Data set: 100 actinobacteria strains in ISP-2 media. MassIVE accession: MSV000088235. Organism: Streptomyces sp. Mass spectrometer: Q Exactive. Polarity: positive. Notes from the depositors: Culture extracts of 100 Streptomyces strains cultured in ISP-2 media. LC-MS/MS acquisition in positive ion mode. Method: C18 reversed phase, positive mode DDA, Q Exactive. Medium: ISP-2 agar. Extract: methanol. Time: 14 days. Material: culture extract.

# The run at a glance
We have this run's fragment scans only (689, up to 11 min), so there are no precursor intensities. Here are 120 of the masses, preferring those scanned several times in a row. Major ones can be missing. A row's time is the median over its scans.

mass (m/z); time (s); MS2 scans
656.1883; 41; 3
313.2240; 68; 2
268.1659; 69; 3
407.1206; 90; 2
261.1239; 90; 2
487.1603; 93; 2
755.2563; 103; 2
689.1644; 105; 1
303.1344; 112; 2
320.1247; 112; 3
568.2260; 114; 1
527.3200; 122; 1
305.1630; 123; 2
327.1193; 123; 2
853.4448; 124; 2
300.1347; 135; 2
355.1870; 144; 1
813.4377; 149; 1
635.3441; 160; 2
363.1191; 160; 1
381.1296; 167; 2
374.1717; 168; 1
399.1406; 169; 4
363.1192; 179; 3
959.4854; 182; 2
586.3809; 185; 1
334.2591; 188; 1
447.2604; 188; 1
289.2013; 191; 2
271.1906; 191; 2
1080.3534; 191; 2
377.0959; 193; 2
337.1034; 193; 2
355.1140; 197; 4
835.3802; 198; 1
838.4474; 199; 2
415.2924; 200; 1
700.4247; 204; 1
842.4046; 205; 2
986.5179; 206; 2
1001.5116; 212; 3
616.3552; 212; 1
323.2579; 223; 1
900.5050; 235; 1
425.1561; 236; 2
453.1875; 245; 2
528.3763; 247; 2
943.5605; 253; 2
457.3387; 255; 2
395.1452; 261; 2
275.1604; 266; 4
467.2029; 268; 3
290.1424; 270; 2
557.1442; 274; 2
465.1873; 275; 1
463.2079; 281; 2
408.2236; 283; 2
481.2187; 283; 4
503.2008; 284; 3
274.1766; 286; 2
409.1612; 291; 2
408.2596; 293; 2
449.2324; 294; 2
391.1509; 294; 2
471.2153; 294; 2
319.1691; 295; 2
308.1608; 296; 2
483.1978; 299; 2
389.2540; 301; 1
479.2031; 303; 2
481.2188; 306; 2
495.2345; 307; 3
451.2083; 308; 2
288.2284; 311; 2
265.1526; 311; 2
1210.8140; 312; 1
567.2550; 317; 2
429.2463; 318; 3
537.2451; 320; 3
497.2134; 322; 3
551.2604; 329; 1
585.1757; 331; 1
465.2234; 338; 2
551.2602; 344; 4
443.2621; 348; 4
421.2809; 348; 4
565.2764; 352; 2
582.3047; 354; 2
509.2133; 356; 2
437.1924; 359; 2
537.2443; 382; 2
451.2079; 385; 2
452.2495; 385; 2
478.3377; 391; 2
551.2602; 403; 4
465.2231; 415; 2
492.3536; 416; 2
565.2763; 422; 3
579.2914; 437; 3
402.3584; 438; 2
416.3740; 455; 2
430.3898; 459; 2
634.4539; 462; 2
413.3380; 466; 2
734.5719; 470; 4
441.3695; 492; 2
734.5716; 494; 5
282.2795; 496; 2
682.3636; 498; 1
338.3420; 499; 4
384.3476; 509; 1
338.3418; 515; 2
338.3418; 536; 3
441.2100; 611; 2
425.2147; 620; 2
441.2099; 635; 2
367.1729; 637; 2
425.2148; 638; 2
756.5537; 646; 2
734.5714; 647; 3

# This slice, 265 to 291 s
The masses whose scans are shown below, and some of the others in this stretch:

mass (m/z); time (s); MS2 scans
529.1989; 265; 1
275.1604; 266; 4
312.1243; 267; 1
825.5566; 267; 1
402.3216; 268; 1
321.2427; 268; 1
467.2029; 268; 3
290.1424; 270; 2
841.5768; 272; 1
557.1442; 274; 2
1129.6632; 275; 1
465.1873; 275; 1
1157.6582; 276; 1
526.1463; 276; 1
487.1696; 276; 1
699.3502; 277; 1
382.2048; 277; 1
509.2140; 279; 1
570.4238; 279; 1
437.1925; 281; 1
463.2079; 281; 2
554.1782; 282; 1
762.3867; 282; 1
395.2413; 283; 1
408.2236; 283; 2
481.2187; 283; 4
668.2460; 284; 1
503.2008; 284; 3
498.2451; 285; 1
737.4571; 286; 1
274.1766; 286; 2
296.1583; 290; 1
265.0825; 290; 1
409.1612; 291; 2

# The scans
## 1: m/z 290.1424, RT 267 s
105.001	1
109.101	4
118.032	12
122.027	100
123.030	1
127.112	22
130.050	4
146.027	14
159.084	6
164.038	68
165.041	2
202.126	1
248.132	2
Ion C13H24NO4S+, likely [M+H]+ of C13H23NO4S; structure open. Likely class: Carboxylic acids and derivatives.
Peak assignments:
  164.038: C5H10NO3S+
  159.084: C8H15OS+
  146.027: C5H8NO2S+
  127.112: C8H15O+
  122.027: C3H8NO2S+
  118.032: C4H8NOS+

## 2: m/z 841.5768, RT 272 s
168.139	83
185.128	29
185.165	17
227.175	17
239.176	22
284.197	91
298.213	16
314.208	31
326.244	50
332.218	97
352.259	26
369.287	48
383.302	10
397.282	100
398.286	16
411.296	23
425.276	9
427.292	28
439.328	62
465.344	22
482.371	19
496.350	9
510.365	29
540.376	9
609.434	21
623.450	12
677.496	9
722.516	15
Low-mass fragments fit 168.139 C10H18NO+. No formula scored well. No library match.

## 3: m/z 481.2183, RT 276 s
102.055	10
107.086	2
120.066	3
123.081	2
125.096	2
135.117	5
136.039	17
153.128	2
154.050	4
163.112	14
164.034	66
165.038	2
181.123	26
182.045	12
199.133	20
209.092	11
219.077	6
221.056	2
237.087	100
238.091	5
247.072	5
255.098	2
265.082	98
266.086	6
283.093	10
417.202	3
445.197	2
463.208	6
Ion C23H33N2O9+, likely [M+H]+ of C23H32N2O9; structure open. Likely class: Benzene and substituted derivatives.
Peak assignments:
  463.208: C23H31N2O8+ loss of H2O
  283.093: C12H15N2O6+
  265.082: C12H13N2O5+
  247.072: C12H11N2O4+
  237.087: C11H13N2O4+
  219.077: C11H11N2O3+
  209.092: C10H13N2O3+
  199.133: C11H19O3+
  182.045: C8H8NO4+
  181.123: C11H17O2+
  164.034: C8H6NO3+
  163.112: C11H15O+
  136.039: C7H6NO2+
  135.117: C10H15+
  102.055: C4H8NO2+

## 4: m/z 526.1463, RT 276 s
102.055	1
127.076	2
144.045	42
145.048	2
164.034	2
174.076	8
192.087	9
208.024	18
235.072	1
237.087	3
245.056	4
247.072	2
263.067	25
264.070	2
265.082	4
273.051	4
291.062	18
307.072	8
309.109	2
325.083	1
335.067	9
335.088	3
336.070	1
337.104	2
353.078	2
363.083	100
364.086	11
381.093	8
Ion formula probably C26H28N3O5S2+.
Peak assignments:
  307.072: C17H11N2O4+
  291.062: C14H15N2OS2+
  174.076: C7H12NO4+
  144.045: C9H6NO+

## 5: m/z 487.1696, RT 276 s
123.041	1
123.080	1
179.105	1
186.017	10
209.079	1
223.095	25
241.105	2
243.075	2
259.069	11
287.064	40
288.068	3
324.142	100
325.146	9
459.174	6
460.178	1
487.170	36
Ion C22H28N2NaO9+, likely [M+Na]+ of C22H28N2O9; structure open.
Peak assignments:
  487.170: C22H28N2NaO9+ (precursor)
  459.174: C21H28N2NaO8+ loss of CO
  324.142: C14H23NNaO6+
  287.064: C12H12N2NaO5+
  259.069: C11H12N2NaO4+
  223.095: C10H16NaO4+
  186.017: C8H5NNaO3+
Structure candidates for C22H28N2O9 [M+Na]+, most likely first:
  0.35 USF-19A, CC(C)C(=O)OC1C(C)OC(=O)C(NC(=O)c2cccc(NC=O)c2O)C(C)OC(=O)C1C
  0.17 CC(C)CC(=O)OC1CC(=O)OC(C)C(NC(=O)c2cccc(NC=O)c2O)C(=O)OC1C
  0.16 CCCCC1C(=O)OC(C)C(NC(=O)c2cccc(NC=O)c2O)C(=O)OCC1OC(C)=O
  0.32 something else

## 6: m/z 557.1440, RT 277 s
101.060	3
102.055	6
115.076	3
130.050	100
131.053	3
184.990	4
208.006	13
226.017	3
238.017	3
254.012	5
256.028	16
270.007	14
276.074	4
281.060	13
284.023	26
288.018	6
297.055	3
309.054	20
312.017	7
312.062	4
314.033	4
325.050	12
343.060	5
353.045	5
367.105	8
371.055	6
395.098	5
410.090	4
Low-mass fragments fit 130.050 C5H8NO3+, 102.055 C4H8NO2+. No formula scored well. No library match.

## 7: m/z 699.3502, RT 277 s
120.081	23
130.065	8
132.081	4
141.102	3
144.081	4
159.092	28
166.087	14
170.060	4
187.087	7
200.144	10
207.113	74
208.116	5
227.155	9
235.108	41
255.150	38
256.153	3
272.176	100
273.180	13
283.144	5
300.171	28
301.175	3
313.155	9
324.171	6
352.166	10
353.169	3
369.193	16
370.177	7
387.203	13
Ion C38H47N6O7+, likely [M+H]+ of C38H46N6O7; structure open. Likely class: Polypeptides.
Peak assignments:
  387.203: C20H27N4O4+
  370.177: C20H24N3O4+
  352.166: C20H22N3O3+
  324.171: C19H22N3O2+
  313.155: C18H21N2O3+
  300.171: C17H22N3O2+
  283.144: C17H19N2O2+
  272.176: C16H22N3O+
  255.150: C16H19N2O+
  235.108: C12H15N2O3+
  227.155: C15H19N2+
  207.113: C11H15N2O2+
  200.144: C14H18N+
  187.087: C11H11N2O+
  166.087: C9H12NO2+
  159.092: C10H11N2+
  130.065: C9H8N+
  120.081: C8H10N+
Structure candidates for C38H46N6O7 [M+H]+, most likely first:
  0.13 CCC(C)C(NC(=O)C(N)Cc1c[nH]c2ccccc12)C(=O)NC(CO)C(=O)NC(Cc1ccccc1)C(=O)NC(Cc1ccccc1)C(=O)O (in silico)
  0.04 CC(C)CC(NC(=O)C(N)Cc1c[nH]c2ccccc12)C(=O)NC(CO)C(=O)NC(Cc1ccccc1)C(=O)NC(Cc1ccccc1)C(=O)O (in silico)
  0.83 something else

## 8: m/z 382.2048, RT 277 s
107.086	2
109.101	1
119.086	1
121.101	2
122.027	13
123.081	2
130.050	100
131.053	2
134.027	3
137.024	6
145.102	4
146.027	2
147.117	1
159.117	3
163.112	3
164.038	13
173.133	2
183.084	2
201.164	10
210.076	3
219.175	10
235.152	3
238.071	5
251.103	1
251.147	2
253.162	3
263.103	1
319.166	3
Ion formula probably C20H32NO4S+. Likely class: Carboxylic acids and derivatives.
Peak assignments:
  219.175: C15H23O+
  201.164: C15H21+
  164.038: C5H10NO3S+
  145.102: C11H13+
  137.024: C7H5O3+
  130.050: C5H8NO3+
  122.027: C3H8NO2S+

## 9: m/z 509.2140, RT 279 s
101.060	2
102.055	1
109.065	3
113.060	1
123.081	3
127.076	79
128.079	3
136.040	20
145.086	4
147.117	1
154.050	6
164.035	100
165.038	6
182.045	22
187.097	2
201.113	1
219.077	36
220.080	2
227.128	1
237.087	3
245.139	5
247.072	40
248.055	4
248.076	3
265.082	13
The ion is C24H33N2O10+.
Peak assignments:
  265.082: C12H13N2O5+
  248.055: C12H10NO5+
  247.072: C12H11N2O4+
  245.139: C12H21O5+
  219.077: C11H11N2O3+
  182.045: C8H8NO4+
  164.035: C8H6NO3+
  154.050: C7H8NO3+
  136.040: C7H6NO2+
  127.076: C7H11O2+

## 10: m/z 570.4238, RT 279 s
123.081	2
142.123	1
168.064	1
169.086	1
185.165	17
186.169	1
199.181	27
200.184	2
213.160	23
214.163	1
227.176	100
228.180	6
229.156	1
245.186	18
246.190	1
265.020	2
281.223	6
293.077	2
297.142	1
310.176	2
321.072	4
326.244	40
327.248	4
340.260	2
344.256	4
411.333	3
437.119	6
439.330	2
Ion C29H56N5O6+, likely [M+H]+ of C29H55N5O6; structure open. Likely class: Carboxylic acids and derivatives.
Peak assignments:
  326.244: C17H32N3O3+
  281.223: C16H29N2O2+
  245.186: C12H25N2O3+
  227.176: C12H23N2O2+
  213.160: C11H21N2O2+
  199.181: C11H23N2O+
  185.165: C10H21N2O+

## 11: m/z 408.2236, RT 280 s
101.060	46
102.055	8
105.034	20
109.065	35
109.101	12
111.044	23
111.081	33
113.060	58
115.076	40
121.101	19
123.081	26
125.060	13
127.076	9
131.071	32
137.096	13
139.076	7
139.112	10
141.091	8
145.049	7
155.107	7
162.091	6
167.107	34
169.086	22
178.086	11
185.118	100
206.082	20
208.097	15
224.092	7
Ion C18H34NO9+, likely [M+NH4]+ of C18H30O9; structure open.
Peak assignments:
  224.092: C11H14NO4+
  208.097: C11H14NO3+
  206.082: C11H12NO3+
  185.118: C10H17O3+
  178.086: C10H12NO2+
  169.086: C9H13O3+
  167.107: C10H15O2+
  162.091: C10H12NO+
  155.107: C9H15O2+
  145.049: C6H9O4+
  141.091: C8H13O2+
  139.112: C9H15O+
  139.076: C8H11O2+
  137.096: C9H13O+
  131.071: C6H11O3+
  127.076: C7H11O2+
  125.060: C7H9O2+
  123.081: C8H11O+
  121.101: C9H13+
  115.076: C6H11O2+
  113.060: C6H9O2+
  111.081: C7H11O+
  111.044: C6H7O2+
  109.101: C8H13+
  109.065: C7H9O+
  105.034: C7H5O+
  101.060: C5H9O2+

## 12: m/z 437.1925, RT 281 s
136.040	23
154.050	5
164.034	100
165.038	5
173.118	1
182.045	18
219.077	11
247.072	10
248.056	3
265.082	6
Ranked ion formulas (unconfirmed): C21H29N2O8+, score 0.57. If right, neutral C21H28N2O8, [M+H]+. If C21H29N2O8+: peaks explained: 265.082 C12H13N2O5+, 247.072 C12H11N2O4+, 219.077 C11H11N2O3+, 182.045 C8H8NO4+, 164.034 C8H6NO3+, 154.050 C7H8NO3+, 136.040 C7H6NO2+. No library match.

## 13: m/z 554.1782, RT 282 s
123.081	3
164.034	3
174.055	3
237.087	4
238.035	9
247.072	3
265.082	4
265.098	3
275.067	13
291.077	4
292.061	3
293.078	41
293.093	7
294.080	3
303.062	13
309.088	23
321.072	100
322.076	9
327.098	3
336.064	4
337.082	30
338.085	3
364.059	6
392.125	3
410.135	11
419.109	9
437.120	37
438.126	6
Ranked ion formulas (unconfirmed): C27H28N3O10+, score 0.09. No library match.

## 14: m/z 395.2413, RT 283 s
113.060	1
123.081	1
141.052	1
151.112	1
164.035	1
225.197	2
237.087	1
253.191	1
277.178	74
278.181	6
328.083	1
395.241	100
Ion formula probably C20H36NaO6+.
Peak assignments:
  395.241: C20H36NaO6+ (precursor)
  277.178: C15H26NaO3+

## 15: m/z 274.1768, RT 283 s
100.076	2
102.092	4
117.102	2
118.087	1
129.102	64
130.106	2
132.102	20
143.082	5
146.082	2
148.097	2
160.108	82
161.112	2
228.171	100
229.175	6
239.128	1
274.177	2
Ion C12H24N3O4+, likely [M+H]+ of C12H23N3O4; structure open. Likely class: Carboxylic acids and derivatives.
Peak assignments:
  274.177: C12H24N3O4+ (precursor)
  228.171: C11H22N3O2+ loss of CH2O2
  160.108: C6H14N3O2+
  143.082: C6H11N2O2+
  132.102: C6H14NO2+
  129.102: C6H13N2O+

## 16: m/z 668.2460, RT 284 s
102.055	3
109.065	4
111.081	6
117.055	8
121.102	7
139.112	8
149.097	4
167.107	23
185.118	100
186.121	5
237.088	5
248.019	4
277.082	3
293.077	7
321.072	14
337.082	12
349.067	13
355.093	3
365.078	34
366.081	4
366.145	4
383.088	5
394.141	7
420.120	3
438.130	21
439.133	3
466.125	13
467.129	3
Low-mass fragments fit 139.112 C9H15O+, 121.102 C9H13+, 117.055 C5H9O3+, 111.081 C7H11O+. No formula scored well. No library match.

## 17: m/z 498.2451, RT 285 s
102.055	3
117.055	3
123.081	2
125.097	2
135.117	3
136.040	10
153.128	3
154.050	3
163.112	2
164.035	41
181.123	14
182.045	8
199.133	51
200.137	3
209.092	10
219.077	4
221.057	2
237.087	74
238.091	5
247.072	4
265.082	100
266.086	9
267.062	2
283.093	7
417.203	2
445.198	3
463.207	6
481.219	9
Elutes with scan 3, and together they fit one molecule, C23H32N2O9, as [M+H]+ there and [M+NH4]+ here. So this ion is probably C23H36N3O9+.
Peak assignments:
  481.219: C23H33N2O9+ loss of NH3
  463.207: C23H31N2O8+ loss of H2O + NH3
  283.093: C12H15N2O6+
  265.082: C12H13N2O5+
  237.087: C11H13N2O4+
  219.077: C11H11N2O3+
  209.092: C10H13N2O3+
  199.133: C11H19O3+
  182.045: C8H8NO4+
  181.123: C11H17O2+
  164.035: C8H6NO3+
  136.040: C7H6NO2+

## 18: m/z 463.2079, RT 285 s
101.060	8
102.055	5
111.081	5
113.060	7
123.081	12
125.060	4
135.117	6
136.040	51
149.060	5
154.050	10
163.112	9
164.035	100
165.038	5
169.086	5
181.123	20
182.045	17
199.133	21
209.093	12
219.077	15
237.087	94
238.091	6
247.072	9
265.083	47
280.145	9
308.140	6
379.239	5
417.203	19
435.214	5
Comes out with scan 3, and together they fit one molecule, C23H32N2O9, as [M+H]+ there and [M+H-H2O]+ here. That would make the ion C23H31N2O8+.
Peak assignments:
  435.214: C22H31N2O7+ loss of CO
  417.203: C22H29N2O6+ loss of CH2O2
  265.083: C12H13N2O5+
  247.072: C12H11N2O4+
  237.087: C11H13N2O4+
  219.077: C11H11N2O3+
  209.093: C10H13N2O3+
  199.133: C11H19O3+
  182.045: C8H8NO4+
  181.123: C11H17O2+
  169.086: C9H13O3+
  164.035: C8H6NO3+
  163.112: C11H15O+
  154.050: C7H8NO3+
  149.060: C9H9O2+
  136.040: C7H6NO2+
  135.117: C10H15+
  125.060: C7H9O2+
  123.081: C8H11O+
  113.060: C6H9O2+
  111.081: C7H11O+
  102.055: C4H8NO2+
  101.060: C5H9O2+

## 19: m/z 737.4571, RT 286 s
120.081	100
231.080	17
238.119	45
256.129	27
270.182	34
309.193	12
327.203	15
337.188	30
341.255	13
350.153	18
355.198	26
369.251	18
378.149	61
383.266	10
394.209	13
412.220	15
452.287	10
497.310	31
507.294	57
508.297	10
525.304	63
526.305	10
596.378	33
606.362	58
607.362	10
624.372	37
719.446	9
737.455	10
Low-mass fragments fit 120.081 C8H10N+. Possible markers: 120.081 (phenylalanine immonium). Ranked ion formulas (unconfirmed): C39H65N2O11+, score 0.33. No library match.

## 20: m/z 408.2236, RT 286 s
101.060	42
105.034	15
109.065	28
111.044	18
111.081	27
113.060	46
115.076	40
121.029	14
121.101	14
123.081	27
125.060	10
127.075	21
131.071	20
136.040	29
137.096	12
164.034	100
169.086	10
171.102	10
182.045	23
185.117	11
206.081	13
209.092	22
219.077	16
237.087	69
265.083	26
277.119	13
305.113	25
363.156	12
Ion formula probably C18H34NO9+. A better scan would help confirm this.
Peak assignments:
  206.081: C11H12NO3+
  185.117: C10H17O3+
  182.045: C8H8NO4+
  171.102: C9H15O3+
  169.086: C9H13O3+
  164.034: C8H6NO3+
  137.096: C9H13O+
  131.071: C6H11O3+
  127.075: C7H11O2+
  125.060: C7H9O2+
  123.081: C8H11O+
  121.101: C9H13+
  121.029: C7H5O2+
  115.076: C6H11O2+
  113.060: C6H9O2+
  111.081: C7H11O+
  111.044: C6H7O2+
  109.065: C7H9O+
  105.034: C7H5O+
  101.060: C5H9O2+

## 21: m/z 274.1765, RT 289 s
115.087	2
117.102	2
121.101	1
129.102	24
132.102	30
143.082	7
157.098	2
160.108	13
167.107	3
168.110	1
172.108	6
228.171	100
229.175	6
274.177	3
Ion C12H24N3O4+, likely [M+H]+ of C12H23N3O4; structure open. Likely class: Carboxylic acids and derivatives.
Peak assignments:
  274.177: C12H24N3O4+ (precursor)
  228.171: C11H22N3O2+ loss of CH2O2
  172.108: C7H14N3O2+
  160.108: C6H14N3O2+
  143.082: C6H11N2O2+
  132.102: C6H14NO2+
  129.102: C6H13N2O+

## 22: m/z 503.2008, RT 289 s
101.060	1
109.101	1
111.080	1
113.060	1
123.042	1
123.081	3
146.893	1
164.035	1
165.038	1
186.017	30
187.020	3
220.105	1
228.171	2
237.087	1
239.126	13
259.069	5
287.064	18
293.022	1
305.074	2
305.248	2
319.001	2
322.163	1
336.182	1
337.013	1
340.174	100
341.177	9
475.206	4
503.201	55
This mass peaks at the same time as that of scan 3, and the two masses fit one molecule, C23H32N2O9, as [M+H]+ there and [M+Na]+ here. So this ion is probably C23H32N2NaO9+.
Peak assignments:
  503.201: C23H32N2NaO9+ (precursor)
  475.206: C22H32N2NaO8+ loss of CO
  287.064: C12H12N2NaO5+
  259.069: C11H12N2NaO4+
  239.126: C11H20NaO4+
  186.017: C8H5NNaO3+

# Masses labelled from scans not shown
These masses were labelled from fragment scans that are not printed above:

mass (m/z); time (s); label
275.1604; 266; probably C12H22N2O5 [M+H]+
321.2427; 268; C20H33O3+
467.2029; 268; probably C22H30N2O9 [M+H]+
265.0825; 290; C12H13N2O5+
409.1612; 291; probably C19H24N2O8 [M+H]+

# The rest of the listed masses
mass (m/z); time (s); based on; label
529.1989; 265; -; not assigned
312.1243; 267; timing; probably [M+Na]+ of the molecule that gives 290.1424 (C13H23NO4S)
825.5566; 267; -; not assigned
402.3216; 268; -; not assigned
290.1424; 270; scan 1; probably C13H23NO4S [M+H]+
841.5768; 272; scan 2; not assigned
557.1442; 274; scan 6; not assigned
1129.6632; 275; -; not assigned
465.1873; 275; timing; probably [M+H]+ of the molecule that gives 487.1696 (C22H28N2O9)
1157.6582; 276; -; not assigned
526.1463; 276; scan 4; tentatively C26H28N3O5S2+
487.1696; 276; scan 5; probably C22H28N2O9 [M+Na]+
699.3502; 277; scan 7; probably C38H46N6O7 [M+H]+
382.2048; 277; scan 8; tentatively C20H32NO4S+
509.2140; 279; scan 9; C24H33N2O10+
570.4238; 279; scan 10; probably C29H55N5O6 [M+H]+
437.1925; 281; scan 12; not assigned
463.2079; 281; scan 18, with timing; probably [M+H-H2O]+ of the molecule that gives 481.2187 (C23H32N2O9)
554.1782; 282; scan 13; not assigned
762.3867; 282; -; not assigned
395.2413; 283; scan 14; tentatively C20H36NaO6+
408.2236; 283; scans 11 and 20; probably C18H30O9 [M+NH4]+
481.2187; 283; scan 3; probably C23H32N2O9 [M+H]+
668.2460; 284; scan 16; not assigned
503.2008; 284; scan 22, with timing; probably [M+Na]+ of the molecule that gives 481.2187 (C23H32N2O9)
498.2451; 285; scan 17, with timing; probably [M+NH4]+ of the molecule that gives 481.2187 (C23H32N2O9)
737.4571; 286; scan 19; not assigned
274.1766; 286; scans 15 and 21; probably C12H23N3O4 [M+H]+
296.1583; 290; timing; probably [M+Na]+ of the molecule that gives 274.1766 (C12H23N3O4)

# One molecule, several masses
- At 270 s, 2 masses probably come from one molecule, C13H23NO4S: 290.1424 [M+H]+ and 312.1243 [M+Na]+.
- At 276 s, 2 masses probably come from one molecule, C22H28N2O9: 487.1696 [M+Na]+ and 465.1873 [M+H]+.
- At 283 s, 4 masses probably come from one molecule, C23H32N2O9: 481.2187 [M+H]+, 503.2008 [M+Na]+, 498.2451 [M+NH4]+ and 463.2079 [M+H-H2O]+.
- At 286 s, 2 masses probably come from one molecule, C12H23N3O4: 274.1766 [M+H]+ and 296.1583 [M+Na]+.